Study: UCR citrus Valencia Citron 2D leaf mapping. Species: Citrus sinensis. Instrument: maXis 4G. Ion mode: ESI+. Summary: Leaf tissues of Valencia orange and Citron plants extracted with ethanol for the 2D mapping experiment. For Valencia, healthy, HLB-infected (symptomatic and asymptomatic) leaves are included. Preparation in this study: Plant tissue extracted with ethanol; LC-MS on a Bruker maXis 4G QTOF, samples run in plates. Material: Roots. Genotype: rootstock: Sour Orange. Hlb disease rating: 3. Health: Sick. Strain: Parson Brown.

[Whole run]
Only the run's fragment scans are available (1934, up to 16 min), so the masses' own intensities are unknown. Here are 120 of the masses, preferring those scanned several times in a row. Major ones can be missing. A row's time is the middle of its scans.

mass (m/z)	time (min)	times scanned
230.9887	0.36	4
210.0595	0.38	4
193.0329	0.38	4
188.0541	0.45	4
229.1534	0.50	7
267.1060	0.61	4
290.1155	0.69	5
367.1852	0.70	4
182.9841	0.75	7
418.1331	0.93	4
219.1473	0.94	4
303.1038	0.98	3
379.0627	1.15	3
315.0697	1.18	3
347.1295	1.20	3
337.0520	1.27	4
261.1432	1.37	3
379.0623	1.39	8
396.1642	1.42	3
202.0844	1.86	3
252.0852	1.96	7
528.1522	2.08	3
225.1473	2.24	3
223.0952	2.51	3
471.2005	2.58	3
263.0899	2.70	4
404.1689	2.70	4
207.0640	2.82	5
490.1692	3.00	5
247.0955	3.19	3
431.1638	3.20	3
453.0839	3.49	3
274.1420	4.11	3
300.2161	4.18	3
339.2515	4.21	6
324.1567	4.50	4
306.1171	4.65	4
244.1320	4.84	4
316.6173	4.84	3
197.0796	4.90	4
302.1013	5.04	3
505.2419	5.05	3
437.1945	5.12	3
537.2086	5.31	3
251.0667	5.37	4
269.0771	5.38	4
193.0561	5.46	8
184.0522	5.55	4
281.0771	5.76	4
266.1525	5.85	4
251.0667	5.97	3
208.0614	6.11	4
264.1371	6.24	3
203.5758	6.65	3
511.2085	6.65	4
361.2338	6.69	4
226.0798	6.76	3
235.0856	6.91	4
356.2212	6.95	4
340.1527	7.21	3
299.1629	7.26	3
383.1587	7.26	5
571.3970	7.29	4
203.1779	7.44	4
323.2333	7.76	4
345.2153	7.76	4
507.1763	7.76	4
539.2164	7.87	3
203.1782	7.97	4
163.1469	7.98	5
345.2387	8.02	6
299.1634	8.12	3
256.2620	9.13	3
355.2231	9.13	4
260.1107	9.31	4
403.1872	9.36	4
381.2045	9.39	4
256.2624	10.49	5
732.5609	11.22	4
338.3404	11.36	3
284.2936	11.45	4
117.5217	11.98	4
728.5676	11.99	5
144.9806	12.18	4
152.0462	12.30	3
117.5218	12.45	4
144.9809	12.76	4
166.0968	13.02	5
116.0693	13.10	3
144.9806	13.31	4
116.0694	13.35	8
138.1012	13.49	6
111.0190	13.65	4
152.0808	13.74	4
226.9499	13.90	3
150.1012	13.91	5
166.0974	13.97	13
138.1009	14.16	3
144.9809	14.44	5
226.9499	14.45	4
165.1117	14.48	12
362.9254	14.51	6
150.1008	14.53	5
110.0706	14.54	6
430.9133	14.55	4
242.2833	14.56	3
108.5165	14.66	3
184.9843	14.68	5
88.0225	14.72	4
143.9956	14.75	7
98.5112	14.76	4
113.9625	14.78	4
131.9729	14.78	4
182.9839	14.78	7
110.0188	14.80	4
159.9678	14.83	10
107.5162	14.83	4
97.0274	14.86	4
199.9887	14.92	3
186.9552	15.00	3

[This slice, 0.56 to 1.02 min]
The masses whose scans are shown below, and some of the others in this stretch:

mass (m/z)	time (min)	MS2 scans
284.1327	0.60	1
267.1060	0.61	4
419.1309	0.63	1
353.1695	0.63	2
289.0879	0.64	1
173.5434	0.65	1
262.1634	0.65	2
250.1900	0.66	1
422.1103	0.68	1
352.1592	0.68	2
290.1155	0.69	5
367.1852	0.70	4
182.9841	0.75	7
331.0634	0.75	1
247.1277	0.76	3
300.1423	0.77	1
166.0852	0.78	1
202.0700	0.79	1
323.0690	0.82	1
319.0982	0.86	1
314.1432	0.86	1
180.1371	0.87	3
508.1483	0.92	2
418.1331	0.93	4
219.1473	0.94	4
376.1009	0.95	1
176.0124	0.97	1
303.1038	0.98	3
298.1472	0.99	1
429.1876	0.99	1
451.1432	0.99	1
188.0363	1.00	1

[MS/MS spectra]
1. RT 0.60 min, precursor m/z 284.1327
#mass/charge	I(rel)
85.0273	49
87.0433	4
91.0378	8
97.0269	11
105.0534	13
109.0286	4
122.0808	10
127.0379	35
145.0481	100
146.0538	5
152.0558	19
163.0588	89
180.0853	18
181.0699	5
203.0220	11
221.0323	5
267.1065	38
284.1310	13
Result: C10H22NO8+; most likely C10H18O8 as [M+NH4]+. No structure assigned.
Peak assignments:
  85.0273 C4H5O2+
  87.0433 C4H7O2+
  91.0378 C3H7O3+
  97.0269 C5H5O2+
  105.0534 C4H9O3+
  109.0286 C6H5O2+
  127.0379 C6H7O3+
  145.0481 C6H9O4+
  163.0588 C6H11O5+
  180.0853 C6H14NO5+
  181.0699 C6H13O6+
  267.1065 C10H19O8+ loss of NH3
  284.1310 C10H22NO8+ precursor

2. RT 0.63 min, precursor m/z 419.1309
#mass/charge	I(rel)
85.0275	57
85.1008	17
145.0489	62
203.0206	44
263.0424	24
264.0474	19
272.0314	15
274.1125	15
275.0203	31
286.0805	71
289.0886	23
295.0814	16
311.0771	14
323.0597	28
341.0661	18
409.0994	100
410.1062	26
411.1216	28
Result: Small ions: 85.1008 C6H13+, 85.0275 C4H5O2+. No confident formula. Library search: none.

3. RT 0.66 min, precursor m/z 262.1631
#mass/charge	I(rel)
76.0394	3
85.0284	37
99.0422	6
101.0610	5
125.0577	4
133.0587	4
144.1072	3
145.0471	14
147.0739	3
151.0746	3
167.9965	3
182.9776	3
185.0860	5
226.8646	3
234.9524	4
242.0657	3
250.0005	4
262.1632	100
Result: Ion formula probably C12H24NO5+.
Peak assignments:
  76.0394 C2H6NO2+
  85.0284 C4H5O2+
  99.0422 C5H7O2+
  125.0577 C7H9O2+
  151.0746 C9H11O2+
  262.1632 C12H24NO5+ precursor

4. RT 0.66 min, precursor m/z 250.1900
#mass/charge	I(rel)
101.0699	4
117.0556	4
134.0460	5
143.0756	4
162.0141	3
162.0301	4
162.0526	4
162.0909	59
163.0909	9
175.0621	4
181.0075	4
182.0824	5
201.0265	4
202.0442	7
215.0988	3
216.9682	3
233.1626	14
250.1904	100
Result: Ion formula probably C14H24N3O+.
Candidates for C14H23N3O [M+H]+, with the chance of each:
  N-[3-(4-aminobutylamino)propyl]benzamide, NCCCCNCCCNC(=O)c1ccccc1 (in silico): 0.11
  something else: 0.89
Peak assignments:
  101.0699 C4H9N2O+
  162.0909 C10H12NO+ loss of C4H12N2
  233.1626 C14H21N2O+ loss of NH3
  250.1904 C14H24N3O+ precursor

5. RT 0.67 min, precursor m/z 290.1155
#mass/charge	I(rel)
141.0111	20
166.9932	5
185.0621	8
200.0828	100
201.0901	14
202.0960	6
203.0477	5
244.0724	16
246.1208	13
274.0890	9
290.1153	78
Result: Mass differences fit C2H6O to 244.0724. Tentative formulas, best first: C11H20N3O4S+, score 0.14. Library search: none.

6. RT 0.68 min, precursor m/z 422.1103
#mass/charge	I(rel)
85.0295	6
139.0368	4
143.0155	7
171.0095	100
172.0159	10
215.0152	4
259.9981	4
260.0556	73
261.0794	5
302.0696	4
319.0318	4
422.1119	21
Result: C16H24NO10S+; most likely C16H23NO10S as [M+H]+. No structure assigned.
Peak assignments:
  139.0368 C7H7O3+
  143.0155 C6H7O2S+
  171.0095 C7H7O3S+
  215.0152 C12H7O2S+
  260.0556 C10H14NO5S+
  302.0696 C12H16NO6S+
  422.1119 C16H24NO10S+ precursor

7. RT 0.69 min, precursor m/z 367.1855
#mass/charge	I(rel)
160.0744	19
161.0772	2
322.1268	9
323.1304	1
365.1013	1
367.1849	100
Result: [M+H]+ of C18H26N2O6; a weak lead is CN(C)CCc1c[nH]c2ccc(OC3OC(CO)C(O)C(O)C3O)cc12 or something close to it.
Peak assignments:
  160.0744 C10H10NO+
  322.1268 C16H20NO6+ loss of C2H7N
  367.1849 C18H27N2O6+ precursor

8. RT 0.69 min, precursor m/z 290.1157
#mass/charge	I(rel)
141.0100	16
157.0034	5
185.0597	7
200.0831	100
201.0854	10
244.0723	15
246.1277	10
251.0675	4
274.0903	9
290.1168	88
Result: Mass differences fit C2H6O to 244.0723. Tentative formulas, best first: C19H16NO2+, score 0.77; C11H20N3O4S+, score 0.16. The first would be C19H15NO2 as [M+H]+. If C19H16NO2+: assigned product ions: 246.1277 C18H16N+, 244.0723 C17H10NO+, 185.0597 C12H9O2+. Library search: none.

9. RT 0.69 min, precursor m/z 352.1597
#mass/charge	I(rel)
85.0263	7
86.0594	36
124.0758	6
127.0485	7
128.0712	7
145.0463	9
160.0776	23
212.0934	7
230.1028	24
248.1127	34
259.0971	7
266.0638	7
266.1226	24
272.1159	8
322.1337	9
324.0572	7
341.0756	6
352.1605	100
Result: Small ions: 124.0758 C7H10NO+, 86.0594 C4H8NO+. No confident formula. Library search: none.

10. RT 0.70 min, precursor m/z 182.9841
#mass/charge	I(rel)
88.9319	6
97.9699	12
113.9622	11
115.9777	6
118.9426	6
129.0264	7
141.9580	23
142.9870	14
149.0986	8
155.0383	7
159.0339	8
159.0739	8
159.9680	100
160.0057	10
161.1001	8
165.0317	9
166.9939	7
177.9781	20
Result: Likely inorganic or metal-containing ion. This scan alone may not settle the call.

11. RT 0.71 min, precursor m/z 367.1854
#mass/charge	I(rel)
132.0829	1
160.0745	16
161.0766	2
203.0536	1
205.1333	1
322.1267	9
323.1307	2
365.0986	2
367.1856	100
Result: [M+H]+ of C18H26N2O6; a weak lead is CN(C)CCc1c[nH]c2ccc(OC3OC(CO)C(O)C(O)C3O)cc12 or something close to it.
Peak assignments:
  160.0745 C10H10NO+
  203.0536 C8H11O6+
  205.1333 C12H17N2O+
  322.1267 C16H20NO6+ loss of C2H7N
  367.1856 C18H27N2O6+ precursor

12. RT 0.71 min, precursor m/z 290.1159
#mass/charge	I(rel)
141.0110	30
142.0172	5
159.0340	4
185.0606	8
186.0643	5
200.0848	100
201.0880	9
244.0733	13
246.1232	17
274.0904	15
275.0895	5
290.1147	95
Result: Mass differences fit C2H6O to 244.0733. Tentative formulas, best first: C11H20N3O4S+, score 0.09. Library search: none.

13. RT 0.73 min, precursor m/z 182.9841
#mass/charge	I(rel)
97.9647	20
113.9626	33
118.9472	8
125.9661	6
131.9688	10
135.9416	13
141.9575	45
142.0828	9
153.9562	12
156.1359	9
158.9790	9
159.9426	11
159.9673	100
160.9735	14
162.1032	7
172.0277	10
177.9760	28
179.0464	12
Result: Likely inorganic or metal-containing ion.

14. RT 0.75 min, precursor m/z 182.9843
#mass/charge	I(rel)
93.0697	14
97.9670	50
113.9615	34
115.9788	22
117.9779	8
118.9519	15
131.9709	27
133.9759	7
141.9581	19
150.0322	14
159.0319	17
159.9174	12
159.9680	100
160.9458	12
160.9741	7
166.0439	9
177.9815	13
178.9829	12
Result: Likely inorganic or metal-containing ion.

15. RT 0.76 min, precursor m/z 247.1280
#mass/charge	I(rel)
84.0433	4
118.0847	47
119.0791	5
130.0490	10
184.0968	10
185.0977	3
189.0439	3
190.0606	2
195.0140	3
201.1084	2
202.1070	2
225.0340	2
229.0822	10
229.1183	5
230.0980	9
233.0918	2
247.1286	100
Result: C10H19N2O5+; most likely C10H18N2O5 as [M+H]+. No structure assigned.
Candidates for C10H18N2O5 [M+H]+, with the chance of each:
  gamma-glutamylvaline, CC(C)C(NC(=O)CCC(N)C(=O)O)C(=O)O: 0.37
  2-amino-5-[[(1S)-1-carboxybutyl]amino]-5-oxopentanoic acid, CCCC(NC(=O)CCC(N)C(=O)O)C(=O)O: 0.18
  something else: 0.45
Peak assignments:
  84.0433 C4H6NO+
  118.0847 C5H12NO2+
  130.0490 C5H8NO3+
  184.0968 C9H14NO3+ loss of CH5NO2
  202.1070 C9H16NO4+ loss of CH3NO
  229.1183 C10H17N2O4+ loss of H2O
  247.1286 C10H19N2O5+ precursor

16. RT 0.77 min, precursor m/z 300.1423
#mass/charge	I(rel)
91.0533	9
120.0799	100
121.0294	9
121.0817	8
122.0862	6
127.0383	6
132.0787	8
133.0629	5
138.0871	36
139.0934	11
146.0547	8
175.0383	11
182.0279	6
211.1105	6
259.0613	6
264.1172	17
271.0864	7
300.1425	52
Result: Ion formula probably C14H22NO6+.
Peak assignments:
  91.0533 C7H7+
  120.0799 C8H10N+
  127.0383 C6H7O3+
  132.0787 C9H10N+
  133.0629 C9H9O+
  300.1425 C14H22NO6+ precursor

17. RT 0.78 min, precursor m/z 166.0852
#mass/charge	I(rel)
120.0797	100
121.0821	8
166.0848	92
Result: Ion formula C9H12NO2+; adduct and structure open.
Peak assignments:
  120.0797 C8H10N+ loss of CH2O2
  166.0848 C9H12NO2+ precursor

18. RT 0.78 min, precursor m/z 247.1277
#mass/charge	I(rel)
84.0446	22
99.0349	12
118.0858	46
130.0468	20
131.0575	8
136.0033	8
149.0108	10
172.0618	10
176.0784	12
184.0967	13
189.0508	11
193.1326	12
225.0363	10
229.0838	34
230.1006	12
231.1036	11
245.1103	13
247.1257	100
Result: Ion formula probably C10H19N2O5+.

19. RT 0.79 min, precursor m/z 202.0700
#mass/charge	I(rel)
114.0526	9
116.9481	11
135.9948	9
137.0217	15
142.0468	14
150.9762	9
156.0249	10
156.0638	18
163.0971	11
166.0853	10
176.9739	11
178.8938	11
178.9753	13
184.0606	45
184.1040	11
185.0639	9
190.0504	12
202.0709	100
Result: C8H12NO5+; most likely C8H11NO5 as [M+H]+. No structure assigned.

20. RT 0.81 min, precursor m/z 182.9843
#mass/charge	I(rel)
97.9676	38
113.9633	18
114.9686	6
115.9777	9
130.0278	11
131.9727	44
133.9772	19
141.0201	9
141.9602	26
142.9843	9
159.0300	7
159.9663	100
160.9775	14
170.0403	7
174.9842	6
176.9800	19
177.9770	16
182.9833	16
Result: Likely inorganic or metal-containing ion.

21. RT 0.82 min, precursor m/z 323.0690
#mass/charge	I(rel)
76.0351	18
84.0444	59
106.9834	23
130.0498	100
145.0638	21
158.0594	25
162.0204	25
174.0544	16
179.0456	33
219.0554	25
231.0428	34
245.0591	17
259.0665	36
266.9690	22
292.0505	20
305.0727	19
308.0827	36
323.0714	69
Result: Small ions: 130.0498 C5H8NO3+, 84.0444 C4H6NO+. Often a marker: 84.0444 (glutamate or glutamine fragment); isomers are possible. No confident formula. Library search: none.

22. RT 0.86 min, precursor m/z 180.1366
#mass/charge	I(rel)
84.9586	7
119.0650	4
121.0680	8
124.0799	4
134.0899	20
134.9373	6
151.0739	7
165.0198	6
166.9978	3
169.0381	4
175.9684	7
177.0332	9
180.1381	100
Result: Ion formula probably C11H18NO+. This scan alone may not settle the call.

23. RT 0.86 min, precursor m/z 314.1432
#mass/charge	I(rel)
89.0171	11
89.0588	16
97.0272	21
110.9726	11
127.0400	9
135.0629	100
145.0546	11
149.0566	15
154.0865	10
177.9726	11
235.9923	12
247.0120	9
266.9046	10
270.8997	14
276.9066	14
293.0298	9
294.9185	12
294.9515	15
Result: Small ions: 154.0865 C8H12NO2+, 89.0588 C4H9O2+. Often a marker: 89.0588 (polyethylene glycol unit); isomers are possible. No confident formula. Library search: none.

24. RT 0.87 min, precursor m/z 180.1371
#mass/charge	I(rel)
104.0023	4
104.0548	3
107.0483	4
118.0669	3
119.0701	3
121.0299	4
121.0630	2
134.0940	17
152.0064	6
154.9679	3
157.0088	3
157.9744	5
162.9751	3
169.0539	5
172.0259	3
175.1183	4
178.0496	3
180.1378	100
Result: Ion formula probably C11H18NO+.

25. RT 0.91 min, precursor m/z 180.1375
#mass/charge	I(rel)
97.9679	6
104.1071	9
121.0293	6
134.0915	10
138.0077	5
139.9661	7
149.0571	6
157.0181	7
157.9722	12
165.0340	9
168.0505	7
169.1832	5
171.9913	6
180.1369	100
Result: Ion formula probably C11H18NO+. This scan alone may not settle the call.

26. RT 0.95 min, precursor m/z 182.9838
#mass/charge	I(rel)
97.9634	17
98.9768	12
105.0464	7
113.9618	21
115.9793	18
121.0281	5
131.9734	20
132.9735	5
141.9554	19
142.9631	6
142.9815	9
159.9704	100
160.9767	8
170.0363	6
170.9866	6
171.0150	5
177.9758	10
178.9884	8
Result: Likely inorganic or metal-containing ion.

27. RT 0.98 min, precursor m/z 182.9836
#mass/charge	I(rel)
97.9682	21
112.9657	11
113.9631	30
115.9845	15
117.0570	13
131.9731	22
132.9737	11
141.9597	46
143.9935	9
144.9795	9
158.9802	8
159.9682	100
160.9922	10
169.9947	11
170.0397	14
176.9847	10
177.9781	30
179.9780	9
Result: Likely inorganic or metal-containing ion.

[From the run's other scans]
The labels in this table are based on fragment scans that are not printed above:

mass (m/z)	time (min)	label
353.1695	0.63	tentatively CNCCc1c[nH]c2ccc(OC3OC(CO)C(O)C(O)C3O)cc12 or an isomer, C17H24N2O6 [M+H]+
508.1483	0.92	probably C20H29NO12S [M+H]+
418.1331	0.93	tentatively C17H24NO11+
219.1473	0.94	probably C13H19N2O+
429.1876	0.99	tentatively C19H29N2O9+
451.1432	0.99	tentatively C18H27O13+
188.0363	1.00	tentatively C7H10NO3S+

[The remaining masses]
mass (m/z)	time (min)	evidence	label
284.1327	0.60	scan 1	probably C10H18O8 [M+NH4]+
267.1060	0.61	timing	probably [M+H]+ of the molecule that gives 284.1327 (C10H18O8)
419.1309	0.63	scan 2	unknown
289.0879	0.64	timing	probably [M+Na]+ of the molecule that gives 284.1327 (C10H18O8)
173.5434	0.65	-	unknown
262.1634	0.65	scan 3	tentatively C12H24NO5+
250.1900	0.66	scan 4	tentatively C14H24N3O+
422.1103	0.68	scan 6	probably C16H23NO10S [M+H]+
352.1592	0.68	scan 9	unknown
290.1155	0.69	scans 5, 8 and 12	unknown
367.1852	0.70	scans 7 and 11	tentatively CN(C)CCc1c[nH]c2ccc(OC3OC(CO)C(O)C(O)C3O)cc12 or an isomer, C18H26N2O6 [M+H]+
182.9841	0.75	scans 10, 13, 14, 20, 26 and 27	probably an inorganic or metal-containing ion
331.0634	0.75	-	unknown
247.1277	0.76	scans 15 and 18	probably C10H18N2O5 [M+H]+
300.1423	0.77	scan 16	tentatively C14H22NO6+
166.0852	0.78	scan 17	C9H12NO2+
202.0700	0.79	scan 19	probably C8H11NO5 [M+H]+
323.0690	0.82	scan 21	unknown
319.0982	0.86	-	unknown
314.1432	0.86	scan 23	unknown
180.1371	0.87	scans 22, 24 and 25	tentatively C11H18NO+
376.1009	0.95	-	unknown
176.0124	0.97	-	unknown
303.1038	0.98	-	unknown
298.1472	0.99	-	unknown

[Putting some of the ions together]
- At 0.60 min, 3 masses probably come from one molecule, C10H18O8: 284.1327 [M+NH4]+, 267.1060 [M+H]+ and 289.0879 [M+Na]+.